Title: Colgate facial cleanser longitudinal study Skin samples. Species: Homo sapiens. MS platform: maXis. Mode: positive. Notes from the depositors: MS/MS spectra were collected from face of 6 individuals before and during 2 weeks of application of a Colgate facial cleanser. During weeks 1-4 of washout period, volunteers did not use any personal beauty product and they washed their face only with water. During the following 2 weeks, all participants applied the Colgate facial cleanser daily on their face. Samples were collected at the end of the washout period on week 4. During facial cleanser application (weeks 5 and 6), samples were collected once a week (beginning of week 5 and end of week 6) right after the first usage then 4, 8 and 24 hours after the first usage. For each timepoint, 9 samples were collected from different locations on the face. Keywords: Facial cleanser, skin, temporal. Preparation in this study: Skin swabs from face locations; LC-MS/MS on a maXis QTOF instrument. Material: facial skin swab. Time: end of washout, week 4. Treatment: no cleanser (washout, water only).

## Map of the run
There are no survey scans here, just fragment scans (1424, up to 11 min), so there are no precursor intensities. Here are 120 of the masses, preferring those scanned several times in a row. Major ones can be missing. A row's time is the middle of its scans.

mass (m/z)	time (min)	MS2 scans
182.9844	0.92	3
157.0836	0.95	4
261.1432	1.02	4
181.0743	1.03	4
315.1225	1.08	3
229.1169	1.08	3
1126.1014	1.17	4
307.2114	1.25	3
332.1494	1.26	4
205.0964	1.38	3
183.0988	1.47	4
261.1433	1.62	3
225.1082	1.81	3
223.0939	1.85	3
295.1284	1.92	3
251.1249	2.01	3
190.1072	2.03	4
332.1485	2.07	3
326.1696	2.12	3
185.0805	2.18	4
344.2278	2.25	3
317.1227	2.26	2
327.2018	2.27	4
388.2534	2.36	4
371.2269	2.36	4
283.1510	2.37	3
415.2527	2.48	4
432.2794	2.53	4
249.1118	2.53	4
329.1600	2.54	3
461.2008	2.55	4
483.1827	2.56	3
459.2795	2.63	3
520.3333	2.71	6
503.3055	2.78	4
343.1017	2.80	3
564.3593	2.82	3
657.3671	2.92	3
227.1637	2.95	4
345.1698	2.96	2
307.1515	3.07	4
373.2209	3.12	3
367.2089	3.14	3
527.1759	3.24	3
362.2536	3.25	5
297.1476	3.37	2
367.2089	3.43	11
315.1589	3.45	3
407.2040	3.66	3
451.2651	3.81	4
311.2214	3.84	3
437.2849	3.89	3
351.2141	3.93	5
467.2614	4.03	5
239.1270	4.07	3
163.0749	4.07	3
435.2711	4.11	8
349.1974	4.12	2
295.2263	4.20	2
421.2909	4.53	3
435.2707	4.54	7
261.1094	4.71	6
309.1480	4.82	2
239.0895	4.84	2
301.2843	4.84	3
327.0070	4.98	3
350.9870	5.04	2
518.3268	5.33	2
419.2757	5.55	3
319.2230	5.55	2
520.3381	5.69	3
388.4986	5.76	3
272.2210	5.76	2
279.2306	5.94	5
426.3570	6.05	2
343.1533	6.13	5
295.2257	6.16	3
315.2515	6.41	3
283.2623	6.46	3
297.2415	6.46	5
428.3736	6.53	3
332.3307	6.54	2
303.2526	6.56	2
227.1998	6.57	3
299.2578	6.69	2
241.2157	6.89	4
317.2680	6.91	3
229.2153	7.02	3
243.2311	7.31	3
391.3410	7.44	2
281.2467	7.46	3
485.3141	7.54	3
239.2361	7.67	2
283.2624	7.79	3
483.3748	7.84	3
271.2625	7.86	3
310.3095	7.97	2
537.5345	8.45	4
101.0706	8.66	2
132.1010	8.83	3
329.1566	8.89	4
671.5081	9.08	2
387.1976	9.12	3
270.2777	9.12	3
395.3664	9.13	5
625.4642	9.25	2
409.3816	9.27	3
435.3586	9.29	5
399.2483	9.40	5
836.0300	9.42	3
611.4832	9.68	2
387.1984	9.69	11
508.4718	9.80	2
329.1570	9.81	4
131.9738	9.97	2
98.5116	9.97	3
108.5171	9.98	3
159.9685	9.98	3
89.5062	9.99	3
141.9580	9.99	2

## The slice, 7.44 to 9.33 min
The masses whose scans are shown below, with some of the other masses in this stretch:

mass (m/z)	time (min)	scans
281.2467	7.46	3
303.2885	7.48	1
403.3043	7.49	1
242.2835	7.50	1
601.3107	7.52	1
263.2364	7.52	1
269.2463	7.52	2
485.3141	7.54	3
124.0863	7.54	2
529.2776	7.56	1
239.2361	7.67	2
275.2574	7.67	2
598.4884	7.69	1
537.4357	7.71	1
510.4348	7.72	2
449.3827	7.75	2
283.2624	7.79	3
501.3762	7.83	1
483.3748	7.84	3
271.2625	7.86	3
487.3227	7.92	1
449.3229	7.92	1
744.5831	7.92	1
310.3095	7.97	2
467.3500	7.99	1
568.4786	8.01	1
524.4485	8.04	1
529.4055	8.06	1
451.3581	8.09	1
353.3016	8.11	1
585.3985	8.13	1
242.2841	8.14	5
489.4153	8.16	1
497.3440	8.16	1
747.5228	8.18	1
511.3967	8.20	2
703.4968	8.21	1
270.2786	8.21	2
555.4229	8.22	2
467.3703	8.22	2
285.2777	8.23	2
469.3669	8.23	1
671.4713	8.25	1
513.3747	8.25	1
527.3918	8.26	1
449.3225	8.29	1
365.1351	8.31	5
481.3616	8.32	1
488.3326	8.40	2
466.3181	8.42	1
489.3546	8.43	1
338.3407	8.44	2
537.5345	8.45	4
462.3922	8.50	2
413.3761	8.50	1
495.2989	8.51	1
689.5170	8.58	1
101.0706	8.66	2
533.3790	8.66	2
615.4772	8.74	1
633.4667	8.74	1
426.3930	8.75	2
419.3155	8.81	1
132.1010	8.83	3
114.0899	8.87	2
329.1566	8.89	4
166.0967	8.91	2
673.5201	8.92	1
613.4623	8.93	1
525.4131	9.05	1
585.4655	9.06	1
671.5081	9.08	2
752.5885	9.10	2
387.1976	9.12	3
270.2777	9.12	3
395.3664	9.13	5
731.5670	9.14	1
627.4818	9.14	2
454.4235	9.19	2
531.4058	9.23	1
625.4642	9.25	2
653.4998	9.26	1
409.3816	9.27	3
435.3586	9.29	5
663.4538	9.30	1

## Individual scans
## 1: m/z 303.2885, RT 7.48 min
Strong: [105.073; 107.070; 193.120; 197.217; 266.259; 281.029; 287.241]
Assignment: Likely formula C18H38O3 ([M+H]+, ion C18H39O3+). A better scan would help confirm this.
Possible structures for C18H38O3 [M+H]+ (probability): 2-(2-tetradecoxyethoxy)ethanol, CCCCCCCCCCCCCCOCCOCCO, p=0.41; other, p=0.59
Peaks: 107.070 = C4H11O3+

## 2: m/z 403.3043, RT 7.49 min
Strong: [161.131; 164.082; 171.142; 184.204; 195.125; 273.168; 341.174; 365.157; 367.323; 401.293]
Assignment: Ion formula C22H43O6+; adduct and structure open. A better scan would help confirm this. Much of the strong signal is not assigned to this ion.

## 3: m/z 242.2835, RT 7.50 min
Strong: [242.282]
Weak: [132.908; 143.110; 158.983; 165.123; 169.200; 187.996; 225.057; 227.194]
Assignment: Best ion formula, uncertain: C16H36N+.

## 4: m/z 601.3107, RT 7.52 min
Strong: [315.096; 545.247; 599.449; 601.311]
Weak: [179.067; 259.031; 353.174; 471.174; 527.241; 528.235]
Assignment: Ion formula C28H51NaO10P+; adduct and structure open. A better scan would help confirm this.

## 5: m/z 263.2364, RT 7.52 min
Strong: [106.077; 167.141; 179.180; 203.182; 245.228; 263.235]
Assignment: Ion formula C18H31O+; adduct and structure open. A better scan would help confirm this.

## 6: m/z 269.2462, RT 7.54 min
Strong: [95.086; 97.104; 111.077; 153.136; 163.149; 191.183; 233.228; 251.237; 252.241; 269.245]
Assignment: Ion formula C17H33O2+; adduct and structure open.
Peaks: 95.086 = C7H11+; 233.228 = C17H29+ (loss of 2 H2O); 251.237 = C17H31O+ (loss of H2O); 269.245 = C17H33O2+ precursor

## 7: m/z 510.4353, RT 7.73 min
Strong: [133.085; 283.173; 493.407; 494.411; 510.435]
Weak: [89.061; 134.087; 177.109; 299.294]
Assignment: Ion formula C27H60NO7+; adduct and structure open. This ion alone may not settle the call.
Peaks: 283.173 = C12H27O7+; 493.407 = C27H57O7+ (loss of NH3); 510.435 = C27H60NO7+ precursor

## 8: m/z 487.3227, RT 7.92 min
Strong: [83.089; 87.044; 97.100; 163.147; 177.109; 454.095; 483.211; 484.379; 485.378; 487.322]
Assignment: Small ions: 97.100 C7H13+, 87.044 C4H7O2+.

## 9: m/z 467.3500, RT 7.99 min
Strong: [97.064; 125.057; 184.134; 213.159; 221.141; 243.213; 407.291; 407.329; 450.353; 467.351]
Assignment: Ion formula C31H47O3+; adduct and structure open. A better scan would help confirm this. Much of the strong signal is not assigned to this ion.

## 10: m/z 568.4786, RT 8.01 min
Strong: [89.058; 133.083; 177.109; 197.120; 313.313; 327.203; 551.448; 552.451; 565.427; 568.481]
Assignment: Ion formula C30H66NO8+; adduct and structure open. A better scan would help confirm this.

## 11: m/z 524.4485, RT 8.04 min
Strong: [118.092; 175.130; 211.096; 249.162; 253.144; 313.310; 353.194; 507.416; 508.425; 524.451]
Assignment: Ion formula C28H62NO7+; adduct and structure open. A better scan would help confirm this.

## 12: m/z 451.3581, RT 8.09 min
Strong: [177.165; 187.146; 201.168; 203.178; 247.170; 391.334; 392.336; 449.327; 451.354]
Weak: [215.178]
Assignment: Best ion formula, uncertain: C31H47O2+.

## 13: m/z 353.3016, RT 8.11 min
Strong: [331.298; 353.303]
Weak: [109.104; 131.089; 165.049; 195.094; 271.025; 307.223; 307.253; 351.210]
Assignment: Best ion formula, uncertain: C22H41O3+. A better scan would help confirm this.

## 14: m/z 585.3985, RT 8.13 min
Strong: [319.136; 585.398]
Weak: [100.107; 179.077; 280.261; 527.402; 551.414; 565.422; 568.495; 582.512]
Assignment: Ion formula C30H58NaO9+; adduct and structure open. A better scan would help confirm this.

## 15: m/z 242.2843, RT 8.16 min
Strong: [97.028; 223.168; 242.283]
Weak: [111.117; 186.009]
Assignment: Best ion formula, uncertain: C16H36N+.

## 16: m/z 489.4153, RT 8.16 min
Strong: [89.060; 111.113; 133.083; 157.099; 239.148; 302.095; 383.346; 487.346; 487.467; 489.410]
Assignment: Best ion formula, uncertain: C28H57O6+. Much of the strong signal is not assigned to this ion.

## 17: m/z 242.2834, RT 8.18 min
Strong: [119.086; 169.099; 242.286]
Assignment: Ion formula C16H36N+; adduct and structure open. A better scan would help confirm this.

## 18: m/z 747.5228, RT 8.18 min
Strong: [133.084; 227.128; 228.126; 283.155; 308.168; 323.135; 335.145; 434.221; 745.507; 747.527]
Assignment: Best ion formula, uncertain: C38H76NaO12+. A better scan would help confirm this.

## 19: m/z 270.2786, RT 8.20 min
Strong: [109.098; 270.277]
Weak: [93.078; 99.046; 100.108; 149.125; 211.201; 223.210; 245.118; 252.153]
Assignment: Best ion formula, uncertain: C17H36NO+.

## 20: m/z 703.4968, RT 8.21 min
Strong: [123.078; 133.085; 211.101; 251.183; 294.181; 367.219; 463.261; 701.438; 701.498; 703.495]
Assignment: Best ion formula, uncertain: C36H72NaO11+. This ion alone may not settle the call.

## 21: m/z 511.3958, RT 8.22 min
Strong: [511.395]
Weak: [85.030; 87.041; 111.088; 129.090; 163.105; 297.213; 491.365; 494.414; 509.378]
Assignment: Best ion formula, uncertain: C28H56NaO6+.

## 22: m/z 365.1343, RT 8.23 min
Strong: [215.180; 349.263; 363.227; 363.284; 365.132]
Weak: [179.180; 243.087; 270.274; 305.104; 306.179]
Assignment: Best ion formula, uncertain: C20H22NaO5+. A better scan would help confirm this.

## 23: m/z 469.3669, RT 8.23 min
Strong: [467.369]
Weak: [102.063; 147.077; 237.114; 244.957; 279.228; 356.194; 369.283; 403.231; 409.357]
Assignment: Best ion formula, uncertain: C31H49O3+. A better scan would help confirm this. Much of the strong signal is not assigned to this ion.

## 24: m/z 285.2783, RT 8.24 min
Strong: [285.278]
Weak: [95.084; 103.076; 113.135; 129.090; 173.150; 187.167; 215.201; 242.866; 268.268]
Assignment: Best ion formula, uncertain: C18H37O2+.

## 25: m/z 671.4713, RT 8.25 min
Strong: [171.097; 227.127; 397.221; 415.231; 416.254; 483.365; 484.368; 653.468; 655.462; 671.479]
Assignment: Best ion formula, uncertain: C37H67O10+.
Peaks: 227.127 = C12H19O4+; 397.221 = C21H33O7+; 415.231 = C21H35O8+; 483.365 = C28H51O6+; 671.479 = C37H67O10+ precursor

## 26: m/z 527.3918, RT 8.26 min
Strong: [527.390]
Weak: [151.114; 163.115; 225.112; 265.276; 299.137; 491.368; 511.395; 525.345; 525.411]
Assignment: Not annotated.

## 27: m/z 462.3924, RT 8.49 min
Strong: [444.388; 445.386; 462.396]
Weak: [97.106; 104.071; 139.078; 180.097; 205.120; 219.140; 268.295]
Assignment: Best ion formula, uncertain: C29H52NO3+.

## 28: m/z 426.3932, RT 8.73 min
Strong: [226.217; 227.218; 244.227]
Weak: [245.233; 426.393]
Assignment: Likely formula C26H51NO3 ([M+H]+, ion C26H52NO3+).
Possible structures for C26H51NO3 [M+H]+ (probability): 2-(dodecanoylamino)ethyl dodecanoate, CCCCCCCCCCCC(=O)NCCOC(=O)CCCCCCCCCCC, p=0.14; CCCCCCCCCCCC(=O)N(CCO)C(=O)CCCCCCCCCCC (in silico), p=0.08; other, p=0.78
Peaks: 226.217 = C14H28NO+; 244.227 = C14H30NO2+; 426.393 = C26H52NO3+ precursor

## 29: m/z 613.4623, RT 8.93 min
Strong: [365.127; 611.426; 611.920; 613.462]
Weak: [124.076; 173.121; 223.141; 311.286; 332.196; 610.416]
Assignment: Small ions: 124.076 C7H10NO+.

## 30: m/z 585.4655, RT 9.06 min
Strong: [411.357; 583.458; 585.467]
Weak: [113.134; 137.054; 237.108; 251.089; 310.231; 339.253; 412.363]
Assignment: Best ion formula, uncertain: C32H66NaO7+. This ion alone may not settle the call.

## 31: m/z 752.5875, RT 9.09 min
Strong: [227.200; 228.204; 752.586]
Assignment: [M+NH4]+ of C40H78O11; a weak lead is CCCCCCCCCCCC(=O)OCCOCCOCCOCCOCCOCCOCCOCCOC(=O)CCCCCCCCCCC or something close to it.
Peaks: 227.200 = C14H27O2+; 752.586 = C40H82NO11+ precursor

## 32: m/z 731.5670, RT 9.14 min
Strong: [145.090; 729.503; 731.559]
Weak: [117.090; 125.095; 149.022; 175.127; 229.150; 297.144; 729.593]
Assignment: Best ion formula, uncertain: C39H80NaO10+. This ion alone may not settle the call.

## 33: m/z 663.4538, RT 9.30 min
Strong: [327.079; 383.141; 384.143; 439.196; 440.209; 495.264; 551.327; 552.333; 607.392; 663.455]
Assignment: Tentative: Tris(2,4-di-tert-butylphenyl)phosphate (C42H63O4P, [M+H]+), CC(C)(C)c1ccc(OP(=O)(Oc2ccc(C(C)(C)C)cc2C(C)(C)C)Oc2ccc(C(C)(C)C)cc2C(C)(C)C)c(C(C)(C)C)c1, or a close isomer.
Peaks: 383.141 = C22H24O4P+; 495.264 = C30H40O4P+; 551.327 = C34H48O4P+; 607.392 = C38H56O4P+ (loss of C4H8); 663.455 = C42H64O4P+ precursor

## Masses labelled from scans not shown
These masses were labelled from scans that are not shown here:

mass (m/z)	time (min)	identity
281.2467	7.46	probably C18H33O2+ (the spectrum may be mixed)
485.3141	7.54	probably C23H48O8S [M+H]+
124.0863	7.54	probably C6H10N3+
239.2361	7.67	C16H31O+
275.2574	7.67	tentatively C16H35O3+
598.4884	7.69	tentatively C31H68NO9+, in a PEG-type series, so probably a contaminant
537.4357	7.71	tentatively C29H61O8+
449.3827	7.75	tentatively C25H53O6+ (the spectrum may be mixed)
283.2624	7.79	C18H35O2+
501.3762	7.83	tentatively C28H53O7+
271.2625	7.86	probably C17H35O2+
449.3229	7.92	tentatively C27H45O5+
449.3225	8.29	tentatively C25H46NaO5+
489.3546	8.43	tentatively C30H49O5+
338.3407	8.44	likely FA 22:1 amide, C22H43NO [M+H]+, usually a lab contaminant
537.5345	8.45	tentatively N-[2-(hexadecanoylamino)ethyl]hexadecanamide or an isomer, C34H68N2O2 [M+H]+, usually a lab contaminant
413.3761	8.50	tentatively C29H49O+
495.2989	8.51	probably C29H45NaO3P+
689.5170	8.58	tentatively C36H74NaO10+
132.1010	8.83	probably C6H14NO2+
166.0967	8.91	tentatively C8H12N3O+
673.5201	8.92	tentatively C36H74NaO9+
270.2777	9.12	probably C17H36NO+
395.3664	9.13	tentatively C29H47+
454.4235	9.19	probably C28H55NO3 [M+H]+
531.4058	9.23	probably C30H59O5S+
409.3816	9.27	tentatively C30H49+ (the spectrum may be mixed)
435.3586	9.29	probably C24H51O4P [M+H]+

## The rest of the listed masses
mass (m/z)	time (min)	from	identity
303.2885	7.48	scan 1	probably C18H38O3 [M+H]+, in a PEG-type series, so probably a contaminant
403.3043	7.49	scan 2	probably C22H43O6+ (the spectrum may be mixed)
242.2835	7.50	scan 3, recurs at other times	tentatively C16H36N+ (perhaps background, or a peak's tail)
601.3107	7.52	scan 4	probably C28H51NaO10P+
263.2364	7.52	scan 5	probably C18H31O+
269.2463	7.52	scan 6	C17H33O2+
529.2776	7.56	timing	probably [M+2Na-H]+ of the molecule that gives 485.3141 (C23H48O8S)
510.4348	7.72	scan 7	probably C27H60NO7+, in a PEG-type series, so probably a contaminant
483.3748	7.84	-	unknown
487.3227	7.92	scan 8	unknown
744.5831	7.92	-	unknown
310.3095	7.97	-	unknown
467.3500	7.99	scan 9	probably C31H47O3+ (the spectrum may be mixed)
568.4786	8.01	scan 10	probably C30H66NO8+
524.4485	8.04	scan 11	probably C28H62NO7+
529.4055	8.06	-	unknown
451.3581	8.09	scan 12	tentatively C31H47O2+
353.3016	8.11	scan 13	tentatively C22H41O3+
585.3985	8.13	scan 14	probably C30H58NaO9+
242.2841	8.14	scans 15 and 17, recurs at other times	tentatively C16H36N+ (perhaps background, or a peak's tail)
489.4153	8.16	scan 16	tentatively C28H57O6+ (the spectrum may be mixed)
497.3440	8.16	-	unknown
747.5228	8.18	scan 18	tentatively C38H76NaO12+
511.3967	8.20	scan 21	tentatively C28H56NaO6+
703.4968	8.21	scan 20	tentatively C36H72NaO11+
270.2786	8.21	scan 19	tentatively C17H36NO+
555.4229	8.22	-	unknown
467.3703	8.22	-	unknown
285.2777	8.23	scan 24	tentatively C18H37O2+
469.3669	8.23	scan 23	tentatively C31H49O3+ (the spectrum may be mixed)
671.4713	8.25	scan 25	tentatively C37H67O10+
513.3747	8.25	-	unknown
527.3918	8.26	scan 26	unknown
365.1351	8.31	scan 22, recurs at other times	tentatively C20H22NaO5+ (perhaps background, or a peak's tail)
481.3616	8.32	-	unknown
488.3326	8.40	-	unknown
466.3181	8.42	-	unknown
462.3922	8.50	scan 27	tentatively C29H52NO3+
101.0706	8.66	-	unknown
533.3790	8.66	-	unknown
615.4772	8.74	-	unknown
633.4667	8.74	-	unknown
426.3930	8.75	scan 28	probably C26H51NO3 [M+H]+
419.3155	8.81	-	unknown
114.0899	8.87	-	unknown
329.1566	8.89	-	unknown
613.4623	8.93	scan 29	unknown
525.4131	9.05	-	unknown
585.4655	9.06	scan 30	tentatively C32H66NaO7+
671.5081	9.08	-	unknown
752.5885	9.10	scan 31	tentatively CCCCCCCCCCCC(=O)OCCOCCOCCOCCOCCOCCOCCOCCOC(=O)CCCCCCCCCCC or an isomer, C40H78O11 [M+NH4]+, usually a lab contaminant
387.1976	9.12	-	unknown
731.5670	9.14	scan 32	tentatively C39H80NaO10+
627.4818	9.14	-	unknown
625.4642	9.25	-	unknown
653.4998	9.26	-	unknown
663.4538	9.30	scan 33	tentatively Tris(2,4-di-tert-butylphenyl)phosphate or an isomer, C42H63O4P [M+H]+, usually a lab contaminant

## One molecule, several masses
- At 7.54 min, 2 masses probably come from one molecule, C23H48O8S: 485.3141 [M+H]+ and 529.2776 [M+2Na-H]+.